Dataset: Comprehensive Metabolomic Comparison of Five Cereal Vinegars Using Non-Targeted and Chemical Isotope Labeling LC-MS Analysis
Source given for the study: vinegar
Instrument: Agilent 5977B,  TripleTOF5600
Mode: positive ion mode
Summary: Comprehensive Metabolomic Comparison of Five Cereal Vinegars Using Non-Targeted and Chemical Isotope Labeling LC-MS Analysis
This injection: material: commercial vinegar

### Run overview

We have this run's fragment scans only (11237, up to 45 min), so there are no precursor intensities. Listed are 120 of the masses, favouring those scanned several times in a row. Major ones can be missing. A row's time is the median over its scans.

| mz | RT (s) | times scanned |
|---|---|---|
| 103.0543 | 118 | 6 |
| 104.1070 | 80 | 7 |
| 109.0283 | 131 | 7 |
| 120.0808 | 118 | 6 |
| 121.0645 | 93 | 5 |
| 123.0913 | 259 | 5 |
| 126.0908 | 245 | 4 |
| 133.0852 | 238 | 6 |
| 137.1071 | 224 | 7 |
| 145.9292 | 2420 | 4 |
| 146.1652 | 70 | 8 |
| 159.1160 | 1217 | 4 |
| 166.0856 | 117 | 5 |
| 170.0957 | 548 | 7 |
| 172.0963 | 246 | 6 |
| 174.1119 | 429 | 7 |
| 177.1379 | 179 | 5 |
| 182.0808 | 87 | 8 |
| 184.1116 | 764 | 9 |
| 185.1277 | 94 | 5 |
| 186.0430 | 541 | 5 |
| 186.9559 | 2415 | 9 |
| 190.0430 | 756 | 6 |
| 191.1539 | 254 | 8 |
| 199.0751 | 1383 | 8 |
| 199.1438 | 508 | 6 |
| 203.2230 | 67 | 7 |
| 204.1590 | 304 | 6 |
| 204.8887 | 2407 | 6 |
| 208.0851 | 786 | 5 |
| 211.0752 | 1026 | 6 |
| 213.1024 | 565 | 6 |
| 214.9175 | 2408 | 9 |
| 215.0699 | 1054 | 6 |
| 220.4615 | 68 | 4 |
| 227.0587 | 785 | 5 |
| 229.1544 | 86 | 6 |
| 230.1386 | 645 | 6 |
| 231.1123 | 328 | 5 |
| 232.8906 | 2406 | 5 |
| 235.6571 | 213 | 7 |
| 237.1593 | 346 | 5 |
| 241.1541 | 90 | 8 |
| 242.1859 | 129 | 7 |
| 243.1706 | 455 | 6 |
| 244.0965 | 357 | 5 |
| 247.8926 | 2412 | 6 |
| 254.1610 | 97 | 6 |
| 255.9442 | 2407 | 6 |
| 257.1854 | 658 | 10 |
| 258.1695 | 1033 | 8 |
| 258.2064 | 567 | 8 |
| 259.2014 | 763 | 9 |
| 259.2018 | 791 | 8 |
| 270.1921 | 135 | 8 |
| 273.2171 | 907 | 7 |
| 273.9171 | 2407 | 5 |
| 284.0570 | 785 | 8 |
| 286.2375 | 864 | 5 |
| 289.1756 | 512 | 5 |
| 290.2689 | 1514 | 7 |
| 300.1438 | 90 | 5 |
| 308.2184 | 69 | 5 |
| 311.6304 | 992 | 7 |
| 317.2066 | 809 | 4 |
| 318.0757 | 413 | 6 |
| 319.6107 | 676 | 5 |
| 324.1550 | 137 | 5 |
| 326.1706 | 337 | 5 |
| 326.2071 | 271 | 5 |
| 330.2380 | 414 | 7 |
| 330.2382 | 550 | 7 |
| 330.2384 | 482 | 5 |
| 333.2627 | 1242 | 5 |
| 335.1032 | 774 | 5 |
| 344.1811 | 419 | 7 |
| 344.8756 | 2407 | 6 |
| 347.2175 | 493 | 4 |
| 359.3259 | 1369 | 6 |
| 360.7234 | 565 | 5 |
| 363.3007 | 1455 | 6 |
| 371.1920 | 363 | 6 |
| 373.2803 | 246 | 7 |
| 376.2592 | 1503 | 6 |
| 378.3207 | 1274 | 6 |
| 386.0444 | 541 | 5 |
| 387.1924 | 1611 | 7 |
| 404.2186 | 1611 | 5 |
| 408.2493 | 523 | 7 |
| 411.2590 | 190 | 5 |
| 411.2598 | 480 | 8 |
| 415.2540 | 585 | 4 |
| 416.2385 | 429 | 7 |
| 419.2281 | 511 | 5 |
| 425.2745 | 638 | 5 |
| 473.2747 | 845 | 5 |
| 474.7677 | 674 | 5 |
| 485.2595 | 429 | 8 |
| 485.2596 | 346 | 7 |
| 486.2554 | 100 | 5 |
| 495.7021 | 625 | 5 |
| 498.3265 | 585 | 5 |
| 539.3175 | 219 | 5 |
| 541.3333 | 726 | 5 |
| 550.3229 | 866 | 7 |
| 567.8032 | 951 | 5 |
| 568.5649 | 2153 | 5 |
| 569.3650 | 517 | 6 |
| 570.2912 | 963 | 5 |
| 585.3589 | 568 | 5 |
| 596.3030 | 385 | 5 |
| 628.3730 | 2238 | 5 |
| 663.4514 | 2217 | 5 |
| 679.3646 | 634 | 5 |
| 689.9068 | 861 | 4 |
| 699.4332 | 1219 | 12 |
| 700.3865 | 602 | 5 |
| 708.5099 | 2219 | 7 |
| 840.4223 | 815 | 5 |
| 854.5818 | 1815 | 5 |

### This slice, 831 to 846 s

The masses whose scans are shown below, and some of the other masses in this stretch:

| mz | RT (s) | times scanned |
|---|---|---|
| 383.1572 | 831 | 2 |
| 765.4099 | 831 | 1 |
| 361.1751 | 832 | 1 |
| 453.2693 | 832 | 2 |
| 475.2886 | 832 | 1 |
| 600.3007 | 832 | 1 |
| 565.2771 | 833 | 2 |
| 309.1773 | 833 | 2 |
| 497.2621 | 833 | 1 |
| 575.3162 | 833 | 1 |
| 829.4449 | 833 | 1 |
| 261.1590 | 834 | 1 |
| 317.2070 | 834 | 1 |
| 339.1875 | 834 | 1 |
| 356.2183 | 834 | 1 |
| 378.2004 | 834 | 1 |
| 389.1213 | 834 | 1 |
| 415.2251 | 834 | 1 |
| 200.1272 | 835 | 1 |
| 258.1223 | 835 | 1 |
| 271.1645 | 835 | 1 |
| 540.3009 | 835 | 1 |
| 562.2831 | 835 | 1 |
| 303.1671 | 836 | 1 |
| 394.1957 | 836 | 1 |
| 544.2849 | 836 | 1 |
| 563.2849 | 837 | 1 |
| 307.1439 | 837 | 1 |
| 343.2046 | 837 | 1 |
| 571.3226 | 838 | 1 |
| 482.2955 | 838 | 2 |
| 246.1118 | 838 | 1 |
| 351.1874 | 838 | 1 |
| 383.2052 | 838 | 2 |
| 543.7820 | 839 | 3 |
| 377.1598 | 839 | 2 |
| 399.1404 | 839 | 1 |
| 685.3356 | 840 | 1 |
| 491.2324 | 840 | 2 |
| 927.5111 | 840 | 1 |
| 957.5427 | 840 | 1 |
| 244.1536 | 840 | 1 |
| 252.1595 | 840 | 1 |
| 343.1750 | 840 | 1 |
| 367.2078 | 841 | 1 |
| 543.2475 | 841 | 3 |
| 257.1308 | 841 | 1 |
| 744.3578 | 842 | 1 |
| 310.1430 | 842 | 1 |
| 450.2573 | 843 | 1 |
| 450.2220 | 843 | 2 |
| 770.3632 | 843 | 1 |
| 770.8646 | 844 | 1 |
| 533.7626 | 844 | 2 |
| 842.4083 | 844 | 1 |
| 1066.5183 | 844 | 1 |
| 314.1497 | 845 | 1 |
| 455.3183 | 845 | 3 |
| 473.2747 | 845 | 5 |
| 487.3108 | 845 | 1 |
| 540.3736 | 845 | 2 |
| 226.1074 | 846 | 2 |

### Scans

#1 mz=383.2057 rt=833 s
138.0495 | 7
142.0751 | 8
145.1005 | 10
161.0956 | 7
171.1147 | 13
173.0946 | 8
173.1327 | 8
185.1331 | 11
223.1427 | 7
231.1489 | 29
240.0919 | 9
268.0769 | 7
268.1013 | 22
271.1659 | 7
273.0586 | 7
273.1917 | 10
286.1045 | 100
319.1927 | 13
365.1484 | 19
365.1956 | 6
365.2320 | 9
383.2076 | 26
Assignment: Neutral losses: CH2O2 + H2O to 319.1927. Fragments with one fitting formula: 173.1327 C13H17+.

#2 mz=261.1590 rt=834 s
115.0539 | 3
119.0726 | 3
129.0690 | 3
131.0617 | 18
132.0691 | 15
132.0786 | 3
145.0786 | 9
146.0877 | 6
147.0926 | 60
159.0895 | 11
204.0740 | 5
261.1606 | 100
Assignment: Candidate ion formulas, none certain: C15H21N2O2+, score 0.51. Top candidate: [M+H]+ of C15H20N2O2. Under C15H21N2O2+: peaks explained: 147.0926 C9H11N2+, 129.0690 C10H9+, 115.0539 C9H7+.

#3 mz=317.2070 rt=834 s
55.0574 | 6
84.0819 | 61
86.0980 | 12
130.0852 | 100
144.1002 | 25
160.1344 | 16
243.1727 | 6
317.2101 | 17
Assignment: Fragments with one fitting formula: 160.1344 C8H18NO2+, 84.0819 C5H10N+. Possible markers: 84.0819 (lysine or pipecolate immonium).

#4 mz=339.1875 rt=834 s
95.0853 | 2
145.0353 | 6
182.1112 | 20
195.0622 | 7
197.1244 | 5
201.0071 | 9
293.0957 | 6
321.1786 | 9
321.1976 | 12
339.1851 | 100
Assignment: Neutral losses: H2O to 321.1786. Fragments with one fitting formula: 95.0853 C7H11+.

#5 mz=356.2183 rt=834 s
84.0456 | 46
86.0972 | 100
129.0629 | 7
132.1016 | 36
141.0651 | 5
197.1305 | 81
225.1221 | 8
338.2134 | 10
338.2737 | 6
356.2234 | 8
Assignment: The ion is C17H30N3O5+. Estimated probability 1.00.
Assigned peaks:
  84.0456: C4H6NO+
  86.0972: C5H12N+
  132.1016: C6H14NO2+
  141.0651: C6H9N2O2+

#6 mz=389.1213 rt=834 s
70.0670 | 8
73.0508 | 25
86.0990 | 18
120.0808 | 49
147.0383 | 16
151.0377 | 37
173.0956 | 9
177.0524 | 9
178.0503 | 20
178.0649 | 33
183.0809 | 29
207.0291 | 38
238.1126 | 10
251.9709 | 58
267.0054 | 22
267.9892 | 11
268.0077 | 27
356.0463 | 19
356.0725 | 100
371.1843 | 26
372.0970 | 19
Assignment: Neutral losses: NH3 to 372.0970. Fragments with one fitting formula: 120.0808 C8H10N+. Possible markers: 120.0808 (phenylalanine immonium).

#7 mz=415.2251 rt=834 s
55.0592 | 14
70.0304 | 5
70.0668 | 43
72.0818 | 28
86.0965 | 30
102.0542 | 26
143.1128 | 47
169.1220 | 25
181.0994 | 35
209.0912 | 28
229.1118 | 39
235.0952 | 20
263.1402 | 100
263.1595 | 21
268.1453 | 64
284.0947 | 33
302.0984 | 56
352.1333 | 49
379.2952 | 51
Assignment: Fragments with one fitting formula: 102.0542 C4H8NO2+, 86.0965 C5H12N+, 72.0818 C4H10N+. Possible markers: 86.0965 (leucine or isoleucine immonium).

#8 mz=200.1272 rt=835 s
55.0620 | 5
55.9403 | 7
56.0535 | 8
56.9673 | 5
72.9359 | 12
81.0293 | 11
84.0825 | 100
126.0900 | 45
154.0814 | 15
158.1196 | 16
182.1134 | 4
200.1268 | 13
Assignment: Tentative composition C10H18NO3+. This spectrum alone may not be enough to confirm it. Some main peaks are unassigned, so the spectrum may be mixed.

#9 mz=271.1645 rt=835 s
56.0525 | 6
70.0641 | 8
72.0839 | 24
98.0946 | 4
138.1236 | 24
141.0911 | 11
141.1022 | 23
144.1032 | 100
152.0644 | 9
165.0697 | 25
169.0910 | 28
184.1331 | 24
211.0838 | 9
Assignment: C13H23N2O4+; most likely C13H22N2O4 as [M+H]+. No structure assigned. Estimated probability 0.83. Likely class: Carboxylic acids and derivatives. A better scan would help confirm this.
Assigned peaks:
  141.0911: C8H13O2+
  141.1022: C7H13N2O+
  144.1032: C7H14NO2+
  184.1331: C10H18NO2+ (loss of C3H5NO2)

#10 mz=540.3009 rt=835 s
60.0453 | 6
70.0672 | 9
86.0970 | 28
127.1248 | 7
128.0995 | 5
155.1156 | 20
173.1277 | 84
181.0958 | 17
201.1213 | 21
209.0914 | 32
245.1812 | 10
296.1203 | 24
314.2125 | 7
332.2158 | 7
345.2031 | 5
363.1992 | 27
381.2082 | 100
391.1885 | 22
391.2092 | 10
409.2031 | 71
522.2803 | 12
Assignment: Fragments with one fitting formula: 86.0970 C5H12N+, 60.0453 C2H6NO+. Possible markers: 86.0970 (leucine or isoleucine immonium).

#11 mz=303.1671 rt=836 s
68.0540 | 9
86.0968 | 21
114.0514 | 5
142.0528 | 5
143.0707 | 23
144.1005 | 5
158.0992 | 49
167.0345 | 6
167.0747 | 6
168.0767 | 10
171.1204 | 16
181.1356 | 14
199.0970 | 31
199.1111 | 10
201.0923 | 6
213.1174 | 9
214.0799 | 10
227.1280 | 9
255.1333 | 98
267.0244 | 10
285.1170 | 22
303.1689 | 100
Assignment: Tentative composition C15H24N2NaO3+. Another ion of the same compound would help confirm this.

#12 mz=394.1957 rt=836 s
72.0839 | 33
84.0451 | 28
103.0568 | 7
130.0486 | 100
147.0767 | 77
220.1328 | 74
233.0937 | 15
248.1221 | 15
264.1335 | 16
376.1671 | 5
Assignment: Tentative composition C19H28N3O6+. Estimated probability 0.62. Likely class: Carboxylic acids and derivatives.
Ranked candidates for C19H27N3O6 [M+H]+:
  0.11 CC(C)C(NC(=O)C(O)Cc1ccccc1)C(=O)NC(CCC(N)=O)C(=O)O (in silico)
  0.89 none of these
Assigned peaks:
  84.0451: C4H6NO+
  147.0767: C5H11N2O3+
  220.1328: C13H18NO2+
  233.0937: C12H13N2O3+
  264.1335: C13H18N3O3+

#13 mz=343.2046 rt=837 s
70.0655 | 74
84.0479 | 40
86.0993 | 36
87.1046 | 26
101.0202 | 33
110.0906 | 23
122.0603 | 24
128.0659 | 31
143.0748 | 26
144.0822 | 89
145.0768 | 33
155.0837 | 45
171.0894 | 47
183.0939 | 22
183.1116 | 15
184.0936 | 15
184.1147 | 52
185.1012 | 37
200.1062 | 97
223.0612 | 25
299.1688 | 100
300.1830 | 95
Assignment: Fragments with one fitting formula: 70.0655 C4H8N+. Possible markers: 70.0655 (proline immonium).

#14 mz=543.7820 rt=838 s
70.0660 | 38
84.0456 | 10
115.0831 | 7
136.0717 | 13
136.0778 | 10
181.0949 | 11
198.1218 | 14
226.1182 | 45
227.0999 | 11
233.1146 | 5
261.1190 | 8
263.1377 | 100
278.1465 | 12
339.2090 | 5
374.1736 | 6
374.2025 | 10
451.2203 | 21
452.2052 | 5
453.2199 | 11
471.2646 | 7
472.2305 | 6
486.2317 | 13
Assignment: Fragments with one fitting formula: 84.0456 C4H6NO+, 70.0660 C4H8N+. Possible markers: 70.0660 (proline immonium).

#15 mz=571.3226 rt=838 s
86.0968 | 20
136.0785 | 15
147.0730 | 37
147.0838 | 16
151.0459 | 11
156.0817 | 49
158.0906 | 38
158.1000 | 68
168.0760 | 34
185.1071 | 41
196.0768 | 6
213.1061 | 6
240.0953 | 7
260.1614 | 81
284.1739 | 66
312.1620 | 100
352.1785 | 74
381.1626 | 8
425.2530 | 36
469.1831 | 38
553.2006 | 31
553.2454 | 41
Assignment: Fragments with one fitting formula: 156.0817 C11H10N+, 86.0968 C5H12N+. Possible markers: 86.0968 (leucine or isoleucine immonium).

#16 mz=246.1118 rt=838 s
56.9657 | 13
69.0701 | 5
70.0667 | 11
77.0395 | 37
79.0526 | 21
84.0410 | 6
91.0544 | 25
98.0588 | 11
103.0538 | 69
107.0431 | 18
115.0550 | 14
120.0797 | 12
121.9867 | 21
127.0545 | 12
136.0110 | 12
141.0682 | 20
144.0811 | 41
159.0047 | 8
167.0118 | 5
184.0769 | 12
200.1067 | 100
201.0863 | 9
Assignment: The ion is C14H16NO3+. Estimated probability 0.96.
Assigned peaks:
  69.0701: C5H9+
  77.0395: C6H5+
  91.0544: C7H7+
  103.0538: C8H7+
  115.0550: C9H7+
  127.0545: C10H7+
  144.0811: C10H10N+
  184.0769: C12H10NO+ (loss of C2H6O2)
  200.1067: C13H14NO+ (loss of CH2O2)

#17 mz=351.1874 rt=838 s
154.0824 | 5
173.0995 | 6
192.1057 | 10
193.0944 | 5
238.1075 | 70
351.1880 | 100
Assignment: C16H28N2NaO5+; most likely C16H28N2O5 as [M+Na]+. No structure assigned. Another ion of the same compound would help confirm this. Estimated probability 0.71.
Assigned peaks:
  193.0944: C8H14N2NaO2+
  238.1075: C12H16NO4+
  351.1880: precursor

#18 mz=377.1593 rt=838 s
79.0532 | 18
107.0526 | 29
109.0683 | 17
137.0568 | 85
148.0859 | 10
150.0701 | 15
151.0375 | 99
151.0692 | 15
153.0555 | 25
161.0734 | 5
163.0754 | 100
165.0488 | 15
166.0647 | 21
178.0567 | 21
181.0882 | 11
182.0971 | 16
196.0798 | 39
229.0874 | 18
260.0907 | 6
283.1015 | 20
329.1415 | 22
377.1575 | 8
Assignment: Tentative composition C20H25O7+.

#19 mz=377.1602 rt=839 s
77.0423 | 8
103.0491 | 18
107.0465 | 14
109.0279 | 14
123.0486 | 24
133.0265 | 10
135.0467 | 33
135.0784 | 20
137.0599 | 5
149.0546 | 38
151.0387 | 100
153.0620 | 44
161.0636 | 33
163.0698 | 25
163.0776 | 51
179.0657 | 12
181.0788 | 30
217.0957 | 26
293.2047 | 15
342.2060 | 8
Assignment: Tentative composition C20H25O7+. A better scan would help confirm this. Some main peaks are unassigned, so the spectrum may be mixed.

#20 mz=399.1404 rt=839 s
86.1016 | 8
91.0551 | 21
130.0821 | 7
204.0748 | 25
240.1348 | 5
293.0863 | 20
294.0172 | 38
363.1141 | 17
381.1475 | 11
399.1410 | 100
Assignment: Tentative composition C20H24NaO7+. Another ion of the same compound would help confirm this.

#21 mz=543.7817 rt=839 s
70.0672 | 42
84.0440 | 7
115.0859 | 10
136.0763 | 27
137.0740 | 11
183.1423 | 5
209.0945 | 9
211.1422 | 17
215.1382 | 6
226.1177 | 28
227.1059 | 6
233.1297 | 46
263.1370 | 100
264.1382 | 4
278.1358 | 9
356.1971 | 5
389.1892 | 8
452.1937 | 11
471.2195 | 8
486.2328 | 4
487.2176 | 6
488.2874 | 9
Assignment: Fragments with one fitting formula: 136.0763 C8H10NO+, 115.0859 C5H11N2O+, 84.0440 C4H6NO+. Possible markers: 136.0763 (tyrosine immonium).

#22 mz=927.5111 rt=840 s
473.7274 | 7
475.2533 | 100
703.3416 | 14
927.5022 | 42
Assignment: Tentative composition C44H72N8NaO12+. Another ion of the same compound would help confirm this. Estimated probability 0.70.

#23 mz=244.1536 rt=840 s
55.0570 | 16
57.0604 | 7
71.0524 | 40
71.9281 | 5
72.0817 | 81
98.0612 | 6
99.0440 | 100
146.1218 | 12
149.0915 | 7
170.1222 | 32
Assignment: Tentative composition C12H22NO4+. Another ion of the same compound would help confirm this. Estimated probability 0.77.
Assigned peaks:
  99.0440: C5H7O2+

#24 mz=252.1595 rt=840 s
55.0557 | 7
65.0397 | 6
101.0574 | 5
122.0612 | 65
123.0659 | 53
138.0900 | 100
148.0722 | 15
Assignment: Fragments with one fitting formula: 122.0612 C7H8NO+, 65.0397 C5H5+.

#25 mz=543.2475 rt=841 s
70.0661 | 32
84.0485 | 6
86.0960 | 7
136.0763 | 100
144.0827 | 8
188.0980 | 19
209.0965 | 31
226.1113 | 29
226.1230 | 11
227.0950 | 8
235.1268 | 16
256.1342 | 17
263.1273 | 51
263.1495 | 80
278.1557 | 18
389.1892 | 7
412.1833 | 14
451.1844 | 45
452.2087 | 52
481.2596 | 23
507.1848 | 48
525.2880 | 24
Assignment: Fragments with one fitting formula: 86.0960 C5H12N+, 70.0661 C4H8N+. Possible markers: 70.0661 (proline immonium).

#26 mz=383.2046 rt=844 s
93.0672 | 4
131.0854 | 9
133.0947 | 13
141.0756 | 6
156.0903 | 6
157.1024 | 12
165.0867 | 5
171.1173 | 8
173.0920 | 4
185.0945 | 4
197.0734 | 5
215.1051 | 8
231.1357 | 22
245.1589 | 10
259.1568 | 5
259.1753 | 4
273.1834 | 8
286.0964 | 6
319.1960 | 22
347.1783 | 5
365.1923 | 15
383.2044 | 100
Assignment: Fragments with one fitting formula: 173.0920 C7H13N2O3+, 171.1173 C13H15+, 157.1024 C12H13+, 131.0854 C10H11+.

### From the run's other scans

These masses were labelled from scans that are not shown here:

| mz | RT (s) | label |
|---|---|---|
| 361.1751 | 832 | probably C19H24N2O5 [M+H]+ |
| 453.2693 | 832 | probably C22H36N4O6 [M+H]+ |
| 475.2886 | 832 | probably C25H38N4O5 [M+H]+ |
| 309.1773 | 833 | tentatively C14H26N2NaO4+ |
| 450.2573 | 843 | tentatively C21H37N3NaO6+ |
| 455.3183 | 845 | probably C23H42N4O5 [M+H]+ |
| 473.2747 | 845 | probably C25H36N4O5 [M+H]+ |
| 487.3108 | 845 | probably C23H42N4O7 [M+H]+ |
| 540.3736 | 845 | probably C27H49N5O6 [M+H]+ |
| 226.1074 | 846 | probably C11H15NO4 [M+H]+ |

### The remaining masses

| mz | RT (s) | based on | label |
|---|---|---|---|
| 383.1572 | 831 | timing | probably [M+Na]+ of the molecule that gives 361.1751 (C19H24N2O5) |
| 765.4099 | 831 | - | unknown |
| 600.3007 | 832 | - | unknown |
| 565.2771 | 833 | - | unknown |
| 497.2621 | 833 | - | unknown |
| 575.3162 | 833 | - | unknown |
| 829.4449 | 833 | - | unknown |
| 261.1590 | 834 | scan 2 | unknown |
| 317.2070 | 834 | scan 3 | unknown |
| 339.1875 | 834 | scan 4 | unknown |
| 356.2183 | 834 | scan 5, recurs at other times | C17H30N3O5+ (perhaps background, or a peak's tail) |
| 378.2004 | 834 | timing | probably [M+NH4]+ of the molecule that gives 361.1751 (C19H24N2O5) |
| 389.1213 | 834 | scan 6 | unknown |
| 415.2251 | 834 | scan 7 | unknown |
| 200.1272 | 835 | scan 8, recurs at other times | tentatively C10H18NO3+ (the spectrum may be mixed) (perhaps background, or a peak's tail) |
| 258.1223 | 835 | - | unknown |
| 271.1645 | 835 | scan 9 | probably C13H22N2O4 [M+H]+ |
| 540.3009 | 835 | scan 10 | unknown |
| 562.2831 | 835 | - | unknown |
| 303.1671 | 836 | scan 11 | tentatively C15H24N2NaO3+ |
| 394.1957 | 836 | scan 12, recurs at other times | tentatively C19H28N3O6+ (perhaps background, or a peak's tail) |
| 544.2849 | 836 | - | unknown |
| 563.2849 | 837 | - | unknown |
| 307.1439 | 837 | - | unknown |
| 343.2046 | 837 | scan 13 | unknown |
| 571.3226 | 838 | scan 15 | unknown |
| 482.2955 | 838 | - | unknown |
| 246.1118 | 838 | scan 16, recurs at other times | C14H16NO3+ (perhaps background, or a peak's tail) |
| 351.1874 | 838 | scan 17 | probably C16H28N2O5 [M+Na]+ |
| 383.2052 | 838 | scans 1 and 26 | unknown |
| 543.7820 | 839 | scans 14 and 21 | unknown |
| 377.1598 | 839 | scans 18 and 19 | tentatively C20H25O7+ |
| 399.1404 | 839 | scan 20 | tentatively C20H24NaO7+ |
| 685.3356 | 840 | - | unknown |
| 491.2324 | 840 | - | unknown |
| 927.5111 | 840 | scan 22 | tentatively C44H72N8NaO12+ |
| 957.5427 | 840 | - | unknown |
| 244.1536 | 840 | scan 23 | tentatively C12H22NO4+ |
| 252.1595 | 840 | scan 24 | unknown |
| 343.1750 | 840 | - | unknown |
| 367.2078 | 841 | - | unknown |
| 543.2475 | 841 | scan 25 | unknown |
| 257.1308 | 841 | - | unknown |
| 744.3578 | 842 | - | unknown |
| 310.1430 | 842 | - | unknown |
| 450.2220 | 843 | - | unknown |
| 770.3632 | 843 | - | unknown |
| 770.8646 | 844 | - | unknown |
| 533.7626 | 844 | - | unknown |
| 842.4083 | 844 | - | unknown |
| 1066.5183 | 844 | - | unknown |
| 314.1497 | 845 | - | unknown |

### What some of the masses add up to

- At 832 s, 3 masses probably come from one molecule, C19H24N2O5: 361.1751 [M+H]+, 383.1572 [M+Na]+ and 378.2004 [M+NH4]+.